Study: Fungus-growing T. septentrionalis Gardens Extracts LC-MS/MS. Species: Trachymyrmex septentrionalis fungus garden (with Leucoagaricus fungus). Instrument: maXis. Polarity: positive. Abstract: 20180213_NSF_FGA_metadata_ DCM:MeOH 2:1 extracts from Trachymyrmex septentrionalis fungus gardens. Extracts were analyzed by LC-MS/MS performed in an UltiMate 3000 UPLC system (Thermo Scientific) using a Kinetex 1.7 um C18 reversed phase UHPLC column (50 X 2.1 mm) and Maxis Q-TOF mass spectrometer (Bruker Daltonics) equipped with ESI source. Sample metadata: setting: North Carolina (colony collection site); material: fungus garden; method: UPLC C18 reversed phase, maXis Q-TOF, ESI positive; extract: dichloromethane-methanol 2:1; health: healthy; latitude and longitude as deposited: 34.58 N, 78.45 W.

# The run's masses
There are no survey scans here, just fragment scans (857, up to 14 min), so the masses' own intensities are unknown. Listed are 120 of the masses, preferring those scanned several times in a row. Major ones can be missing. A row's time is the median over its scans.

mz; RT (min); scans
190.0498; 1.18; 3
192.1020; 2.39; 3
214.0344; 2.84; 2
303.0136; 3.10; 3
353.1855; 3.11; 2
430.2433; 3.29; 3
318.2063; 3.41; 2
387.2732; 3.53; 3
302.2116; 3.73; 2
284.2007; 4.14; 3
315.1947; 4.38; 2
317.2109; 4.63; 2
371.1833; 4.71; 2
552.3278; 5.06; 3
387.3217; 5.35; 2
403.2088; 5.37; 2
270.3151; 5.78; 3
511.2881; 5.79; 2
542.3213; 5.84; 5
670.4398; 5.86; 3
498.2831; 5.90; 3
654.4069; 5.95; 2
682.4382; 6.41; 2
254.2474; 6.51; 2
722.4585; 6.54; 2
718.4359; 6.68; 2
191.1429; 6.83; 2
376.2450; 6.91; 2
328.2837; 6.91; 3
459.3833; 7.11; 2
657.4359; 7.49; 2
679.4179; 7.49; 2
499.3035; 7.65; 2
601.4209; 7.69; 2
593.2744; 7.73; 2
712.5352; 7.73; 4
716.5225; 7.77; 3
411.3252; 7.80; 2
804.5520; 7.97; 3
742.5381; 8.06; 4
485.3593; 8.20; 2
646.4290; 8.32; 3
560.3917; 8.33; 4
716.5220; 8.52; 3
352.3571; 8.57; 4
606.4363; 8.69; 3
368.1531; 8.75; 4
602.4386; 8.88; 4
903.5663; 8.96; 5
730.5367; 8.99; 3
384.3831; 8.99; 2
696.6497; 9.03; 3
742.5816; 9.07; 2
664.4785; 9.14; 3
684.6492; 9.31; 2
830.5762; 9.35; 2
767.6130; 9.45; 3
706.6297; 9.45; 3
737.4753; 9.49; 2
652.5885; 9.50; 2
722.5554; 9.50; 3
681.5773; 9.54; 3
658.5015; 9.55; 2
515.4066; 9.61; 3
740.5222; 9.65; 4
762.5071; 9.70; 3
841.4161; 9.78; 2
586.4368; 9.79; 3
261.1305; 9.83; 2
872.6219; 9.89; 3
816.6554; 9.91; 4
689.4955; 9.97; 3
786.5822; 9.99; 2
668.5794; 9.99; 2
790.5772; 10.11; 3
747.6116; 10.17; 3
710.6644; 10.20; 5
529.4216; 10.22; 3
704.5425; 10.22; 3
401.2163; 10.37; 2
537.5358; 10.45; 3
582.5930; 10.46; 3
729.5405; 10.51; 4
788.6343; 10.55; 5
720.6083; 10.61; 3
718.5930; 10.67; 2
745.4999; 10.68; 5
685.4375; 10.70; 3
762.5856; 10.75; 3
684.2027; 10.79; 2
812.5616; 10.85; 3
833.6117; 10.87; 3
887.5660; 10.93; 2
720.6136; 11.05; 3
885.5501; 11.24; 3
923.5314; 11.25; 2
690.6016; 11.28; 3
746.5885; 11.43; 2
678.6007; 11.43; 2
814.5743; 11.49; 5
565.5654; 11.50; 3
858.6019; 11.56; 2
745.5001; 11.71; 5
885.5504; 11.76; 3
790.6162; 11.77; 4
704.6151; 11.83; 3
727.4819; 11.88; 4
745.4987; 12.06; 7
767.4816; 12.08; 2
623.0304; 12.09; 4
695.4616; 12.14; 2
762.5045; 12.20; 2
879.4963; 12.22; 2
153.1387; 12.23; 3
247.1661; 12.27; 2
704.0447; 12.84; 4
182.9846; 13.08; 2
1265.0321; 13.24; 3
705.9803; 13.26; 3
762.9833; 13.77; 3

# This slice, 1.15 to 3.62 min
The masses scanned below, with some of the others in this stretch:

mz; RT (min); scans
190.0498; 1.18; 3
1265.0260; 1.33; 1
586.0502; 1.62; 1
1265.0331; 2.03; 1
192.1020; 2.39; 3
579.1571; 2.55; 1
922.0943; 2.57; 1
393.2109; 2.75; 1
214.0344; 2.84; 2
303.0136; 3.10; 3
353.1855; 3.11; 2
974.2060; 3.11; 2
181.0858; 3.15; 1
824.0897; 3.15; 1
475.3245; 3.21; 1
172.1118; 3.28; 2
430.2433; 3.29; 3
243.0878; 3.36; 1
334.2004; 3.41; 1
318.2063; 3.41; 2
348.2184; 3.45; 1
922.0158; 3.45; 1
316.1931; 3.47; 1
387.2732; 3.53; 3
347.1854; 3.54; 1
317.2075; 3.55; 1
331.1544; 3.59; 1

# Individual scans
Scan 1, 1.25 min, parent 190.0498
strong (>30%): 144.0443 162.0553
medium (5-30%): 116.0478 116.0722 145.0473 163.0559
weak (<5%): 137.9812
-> [M+H]+ of C10H7NO3, probably Kynurenic acid, O=C(O)c1cc(=O)c2ccccc2[nH]1. Estimated probability 0.77. Likely class: Quinolines and derivatives.
Chance of each structure for C10H7NO3 [M+H]+: 0.77 Kynurenic acid, O=C(O)c1cc(=O)c2ccccc2[nH]1 | 0.05 8-hydroxy-2-quinolinecarboxylic acid, O=C(O)c1ccc2cccc(O)c2n1 | 0.18 not listed
Annotated peaks: 144.0443 C9H6NO+ (CH2O2 lost) | 162.0553 C9H8NO2+ (CO lost)

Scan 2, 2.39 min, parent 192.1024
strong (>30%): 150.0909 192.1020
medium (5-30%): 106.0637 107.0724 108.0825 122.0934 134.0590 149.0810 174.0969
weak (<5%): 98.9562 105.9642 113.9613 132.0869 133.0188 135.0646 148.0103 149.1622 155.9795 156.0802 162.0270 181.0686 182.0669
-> Ion formula C11H14NO2+; adduct and structure open. Estimated probability 0.98. Likely class: Pyridines and derivatives. This scan alone may not settle the call.
Annotated peaks: 107.0724 C7H9N+• | 134.0590 C8H8NO+ (C3H6O lost) | 150.0909 C9H12NO+ (C2H2O lost) | 156.0802 C11H10N+ (2 H2O lost) | 192.1020 precursor

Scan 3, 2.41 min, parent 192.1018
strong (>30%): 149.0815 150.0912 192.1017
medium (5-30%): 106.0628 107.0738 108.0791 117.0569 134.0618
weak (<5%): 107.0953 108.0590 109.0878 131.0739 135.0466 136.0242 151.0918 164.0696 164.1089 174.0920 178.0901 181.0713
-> Ion formula C11H14NO2+; adduct and structure open. This scan alone may not settle the call.

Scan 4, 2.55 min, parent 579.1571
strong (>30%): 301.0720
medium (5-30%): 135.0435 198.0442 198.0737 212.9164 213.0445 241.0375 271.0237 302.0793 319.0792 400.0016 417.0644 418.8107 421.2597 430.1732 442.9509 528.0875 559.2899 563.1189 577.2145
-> Tentative composition C36H30NaO2P2+. This scan alone may not settle the call. Much of the strong signal is not assigned to this ion.

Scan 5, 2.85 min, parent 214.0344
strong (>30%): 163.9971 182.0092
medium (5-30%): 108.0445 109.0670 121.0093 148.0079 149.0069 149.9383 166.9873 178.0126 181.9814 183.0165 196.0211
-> C8H8NO6+; most likely C8H7NO6 as [M+H]+. No structure assigned. Estimated probability 0.95.
Annotated peaks: 108.0445 C6H6NO+ | 149.0069 C4H5O6+ (C4H3N lost) | 182.0092 C7H4NO5+ (CH4O lost)

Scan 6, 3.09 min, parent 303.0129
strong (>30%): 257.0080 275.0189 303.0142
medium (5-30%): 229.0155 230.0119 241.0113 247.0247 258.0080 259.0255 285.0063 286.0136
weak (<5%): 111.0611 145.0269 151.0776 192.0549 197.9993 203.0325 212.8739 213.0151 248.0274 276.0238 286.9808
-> Tentatively Ellagic acid, O=c1oc2c(O)c(O)cc3c(=O)oc4c(O)c(O)cc1c4c23 (C14H6O8, [M+H]+). This scan alone may not settle the call. Estimated probability 0.51.
Chance of each structure for C14H6O8 [M+H]+: 0.51 Ellagic acid, O=c1oc2c(O)c(O)cc3c(=O)oc4c(O)c(O)cc1c4c23 | 0.49 not listed
Annotated peaks: 203.0325 C11H7O4+ (C3O4 lost) | 247.0247 C12H7O6+ (C2O2 lost) | 259.0255 C13H7O6+ (CO2 lost) | 275.0189 C13H7O7+ (CO lost) | 303.0142 precursor

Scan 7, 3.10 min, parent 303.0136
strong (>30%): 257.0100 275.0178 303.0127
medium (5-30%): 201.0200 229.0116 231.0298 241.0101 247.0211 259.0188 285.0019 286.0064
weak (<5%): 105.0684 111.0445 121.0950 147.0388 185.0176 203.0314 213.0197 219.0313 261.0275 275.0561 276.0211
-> Formula C14H6O8, ion [M+H]+. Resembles Ellagic acid (o1c(=O)c2cc(O)c(O)c3oc(=O)c4cc(O)c(O)c1c4c32) but not peak for peak; possibly an isomer. Compound class: Phenylpropanoids and polyketides / Tannins.
Annotated peaks: 231.0298 C12H7O5+ (C2O3 lost) | 275.0178 C13H7O7+ (CO lost) | 303.0127 precursor

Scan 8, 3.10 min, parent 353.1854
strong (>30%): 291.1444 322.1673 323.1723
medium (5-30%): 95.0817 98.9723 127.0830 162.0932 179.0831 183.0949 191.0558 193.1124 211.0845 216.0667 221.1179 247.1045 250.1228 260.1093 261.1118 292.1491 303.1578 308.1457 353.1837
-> Ion formula C21H25N2O3+; adduct and structure open. This scan alone may not settle the call.

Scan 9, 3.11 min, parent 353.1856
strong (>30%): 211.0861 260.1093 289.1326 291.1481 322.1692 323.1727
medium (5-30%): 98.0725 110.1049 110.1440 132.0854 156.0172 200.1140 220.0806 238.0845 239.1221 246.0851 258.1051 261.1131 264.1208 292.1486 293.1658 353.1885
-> [M+H]+ of C21H24N2O3, probably Gelsevirine, C=CC12CN(C)C3C4COC(CC41)C1(C(=O)N(OC)c4ccccc41)C32.

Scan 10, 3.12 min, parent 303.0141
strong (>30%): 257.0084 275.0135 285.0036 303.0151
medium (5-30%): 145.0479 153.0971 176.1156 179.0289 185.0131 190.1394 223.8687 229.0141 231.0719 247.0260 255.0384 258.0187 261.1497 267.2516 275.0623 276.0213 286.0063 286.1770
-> C14H7O8+; most likely C14H6O8 as [M+H]+. No structure assigned.

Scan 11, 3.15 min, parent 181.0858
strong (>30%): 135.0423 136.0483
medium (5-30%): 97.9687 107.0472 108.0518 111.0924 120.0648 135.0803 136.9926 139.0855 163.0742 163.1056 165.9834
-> C10H13O3+; most likely C10H12O3 as [M+H]+. No structure assigned. Much of the strong signal is not assigned to this ion.

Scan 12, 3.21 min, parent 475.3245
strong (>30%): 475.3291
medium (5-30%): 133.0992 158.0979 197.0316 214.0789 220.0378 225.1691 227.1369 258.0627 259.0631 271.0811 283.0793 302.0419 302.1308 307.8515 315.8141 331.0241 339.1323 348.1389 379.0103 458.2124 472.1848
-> Ion formula C24H44N4NaO4+; adduct and structure open. This ion alone may not settle the call.

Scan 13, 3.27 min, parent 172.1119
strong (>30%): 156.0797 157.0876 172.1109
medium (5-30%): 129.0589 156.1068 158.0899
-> C12H14N+; most likely C12H13N as [M+H]+. No structure assigned. Estimated probability 0.98.
Chance of each structure for C12H13N [M+H]+: 0.13 6-propan-2-ylquinoline, CC(C)c1ccc2ncccc2c1 | 0.87 not listed
Annotated peaks: 156.0797 C11H10N+ (CH4 lost) | 157.0876 C11H11N+• | 172.1109 precursor

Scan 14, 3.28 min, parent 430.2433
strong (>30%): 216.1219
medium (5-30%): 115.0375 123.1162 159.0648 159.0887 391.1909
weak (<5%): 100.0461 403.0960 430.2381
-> Tentative composition C21H36NO8+. This scan alone may not settle the call. Estimated probability 0.79.
Annotated peaks: 123.1162 C9H15+ | 159.0648 C7H11O4+ | 216.1219 C10H18NO4+

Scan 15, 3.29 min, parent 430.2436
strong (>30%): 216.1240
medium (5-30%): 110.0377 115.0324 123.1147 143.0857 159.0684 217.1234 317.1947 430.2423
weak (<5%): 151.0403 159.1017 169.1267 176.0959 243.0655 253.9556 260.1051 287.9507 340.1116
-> Tentative composition C21H36NO8+. This scan alone may not settle the call. Estimated probability 0.77.
Annotated peaks: 143.0857 C11H11+ | 151.0403 C8H7O3+ | 159.0684 C10H9NO+• | 159.1017 C8H15O3+ | 216.1240 C10H18NO4+ | 217.1234 C14H17O2+ | 317.1947 C16H29O6+ | 430.2423 precursor

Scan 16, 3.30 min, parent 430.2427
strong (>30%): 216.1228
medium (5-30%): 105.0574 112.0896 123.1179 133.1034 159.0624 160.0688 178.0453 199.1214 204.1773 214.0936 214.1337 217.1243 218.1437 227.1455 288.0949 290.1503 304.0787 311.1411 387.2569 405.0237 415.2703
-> Tentative composition C21H36NO8+. This scan alone may not settle the call. Estimated probability 0.80.
Annotated peaks: 105.0574 C7H7N+• | 123.1179 C9H15+ | 214.0936 C6H16NO7+ | 216.1228 C10H18NO4+

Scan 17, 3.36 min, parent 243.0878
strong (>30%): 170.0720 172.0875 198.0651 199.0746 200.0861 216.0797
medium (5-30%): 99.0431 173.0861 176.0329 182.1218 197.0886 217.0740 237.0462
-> Ranked ion formulas (unconfirmed): C12H11N4O2+ 0.57. Top candidate: [M+H]+ of C12H10N4O2. Assuming C12H11N4O2+: assigned ions: 198.0651 C11H8N3O+, 172.0875 C10H10N3+, 170.0720 C10H8N3+. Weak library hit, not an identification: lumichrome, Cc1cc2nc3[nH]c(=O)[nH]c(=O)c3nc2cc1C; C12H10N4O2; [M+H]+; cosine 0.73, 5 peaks.

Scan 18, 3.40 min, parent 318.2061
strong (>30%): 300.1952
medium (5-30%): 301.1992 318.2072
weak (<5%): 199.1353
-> Tentative composition C19H28NO3+. This scan alone may not settle the call. Estimated probability 0.61.
Annotated peaks: 300.1952 C19H26NO2+ (H2O lost) | 318.2072 precursor

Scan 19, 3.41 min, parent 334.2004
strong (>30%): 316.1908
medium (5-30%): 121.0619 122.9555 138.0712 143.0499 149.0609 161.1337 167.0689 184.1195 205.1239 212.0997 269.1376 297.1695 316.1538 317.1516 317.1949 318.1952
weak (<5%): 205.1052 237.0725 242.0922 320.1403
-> C19H28NO4+; most likely C19H27NO4 as [M+H]+. No structure assigned. Estimated probability 0.76.
Chance of each structure for C19H27NO4 [M+H]+: 0.32 Drotebanol, COc1ccc2c(c1OC)C13CCN(C)C(C2)C1(O)CCC(O)C3 | 0.68 not listed
Annotated peaks: 143.0499 C10H7O+ | 149.0609 C9H9O2+ | 161.1337 C12H17+ | 205.1239 C13H17O2+ | 316.1908 C19H26NO3+ (H2O lost)

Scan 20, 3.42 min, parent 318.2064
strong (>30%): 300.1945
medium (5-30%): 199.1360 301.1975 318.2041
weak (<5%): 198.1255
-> Tentative composition C19H28NO3+. This scan alone may not settle the call. Estimated probability 0.62.
Annotated peaks: 300.1945 C19H26NO2+ (H2O lost) | 318.2041 precursor

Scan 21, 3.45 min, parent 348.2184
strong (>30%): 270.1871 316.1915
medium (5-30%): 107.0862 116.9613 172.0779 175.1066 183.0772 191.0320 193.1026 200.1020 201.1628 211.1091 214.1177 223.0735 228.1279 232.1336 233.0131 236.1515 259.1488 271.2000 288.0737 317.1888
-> Tentative composition C20H30NO4+. Estimated probability 0.60.
Annotated peaks: 107.0862 C8H11+ | 201.1628 C15H21+ | 232.1336 C14H18NO2+ | 259.1488 C20H19+ | 270.1871 C18H24NO+ (C2H6O3 lost) | 316.1915 C19H26NO3+ (CH4O lost)

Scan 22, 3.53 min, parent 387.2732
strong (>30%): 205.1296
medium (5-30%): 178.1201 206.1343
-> Tentative composition C20H36N4NaO2+. This scan alone may not settle the call.

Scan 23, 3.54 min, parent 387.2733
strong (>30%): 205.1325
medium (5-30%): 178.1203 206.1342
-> Ion formula C20H36N4NaO2+; adduct and structure open. Estimated probability 0.98.
Annotated peaks: 178.1203 C9H17NNaO+

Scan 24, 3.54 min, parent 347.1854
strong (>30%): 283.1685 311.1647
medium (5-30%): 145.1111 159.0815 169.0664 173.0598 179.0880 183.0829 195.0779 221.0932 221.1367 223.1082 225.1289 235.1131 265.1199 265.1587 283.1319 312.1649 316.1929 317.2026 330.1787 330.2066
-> C20H27O5+; most likely C20H26O5 as [M+H]+. No structure assigned. Estimated probability 0.81.
Annotated peaks: 159.0815 C11H11O+ | 173.0598 C11H9O2+ | 225.1289 C16H17O+ | 235.1131 C17H15O+ | 265.1587 C19H21O+ | 283.1319 C18H19O3+ | 283.1685 C19H23O2+ (CH2O2 + H2O lost) | 311.1647 C20H23O3+ (2 H2O lost)

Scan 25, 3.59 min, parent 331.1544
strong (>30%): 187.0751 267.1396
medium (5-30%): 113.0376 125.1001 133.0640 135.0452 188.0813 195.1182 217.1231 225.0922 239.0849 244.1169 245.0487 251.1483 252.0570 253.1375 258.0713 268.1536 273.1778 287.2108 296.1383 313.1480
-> C19H23O5+; most likely C19H22O5 as [M+H]+. No structure assigned.

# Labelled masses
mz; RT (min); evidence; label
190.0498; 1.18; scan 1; likely Kynurenic acid, C10H7NO3 [M+H]+
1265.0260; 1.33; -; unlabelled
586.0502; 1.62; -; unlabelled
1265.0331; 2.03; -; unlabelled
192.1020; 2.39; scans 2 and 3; probably C11H14NO2+
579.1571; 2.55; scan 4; tentatively C36H30NaO2P2+ (the spectrum may be mixed)
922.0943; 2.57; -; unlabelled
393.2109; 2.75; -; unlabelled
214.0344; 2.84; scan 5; probably C8H7NO6 [M+H]+
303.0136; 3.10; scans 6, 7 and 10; tentatively Ellagic acid, C14H6O8 [M+H]+
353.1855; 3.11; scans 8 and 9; likely Gelsevirine, C21H24N2O3 [M+H]+
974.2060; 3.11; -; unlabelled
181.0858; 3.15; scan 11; probably C10H12O3 [M+H]+ (the spectrum may be mixed)
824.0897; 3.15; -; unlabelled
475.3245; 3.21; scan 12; probably C24H44N4NaO4+
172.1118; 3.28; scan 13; probably C12H13N [M+H]+
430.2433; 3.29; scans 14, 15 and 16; tentatively C21H36NO8+
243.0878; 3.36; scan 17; unlabelled
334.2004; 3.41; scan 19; probably C19H27NO4 [M+H]+
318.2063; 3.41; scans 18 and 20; tentatively C19H28NO3+
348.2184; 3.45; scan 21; tentatively C20H30NO4+
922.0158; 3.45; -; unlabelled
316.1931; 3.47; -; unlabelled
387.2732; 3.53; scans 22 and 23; tentatively C20H36N4NaO2+
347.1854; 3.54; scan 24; probably C20H26O5 [M+H]+
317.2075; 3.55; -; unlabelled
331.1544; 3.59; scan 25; probably C19H22O5 [M+H]+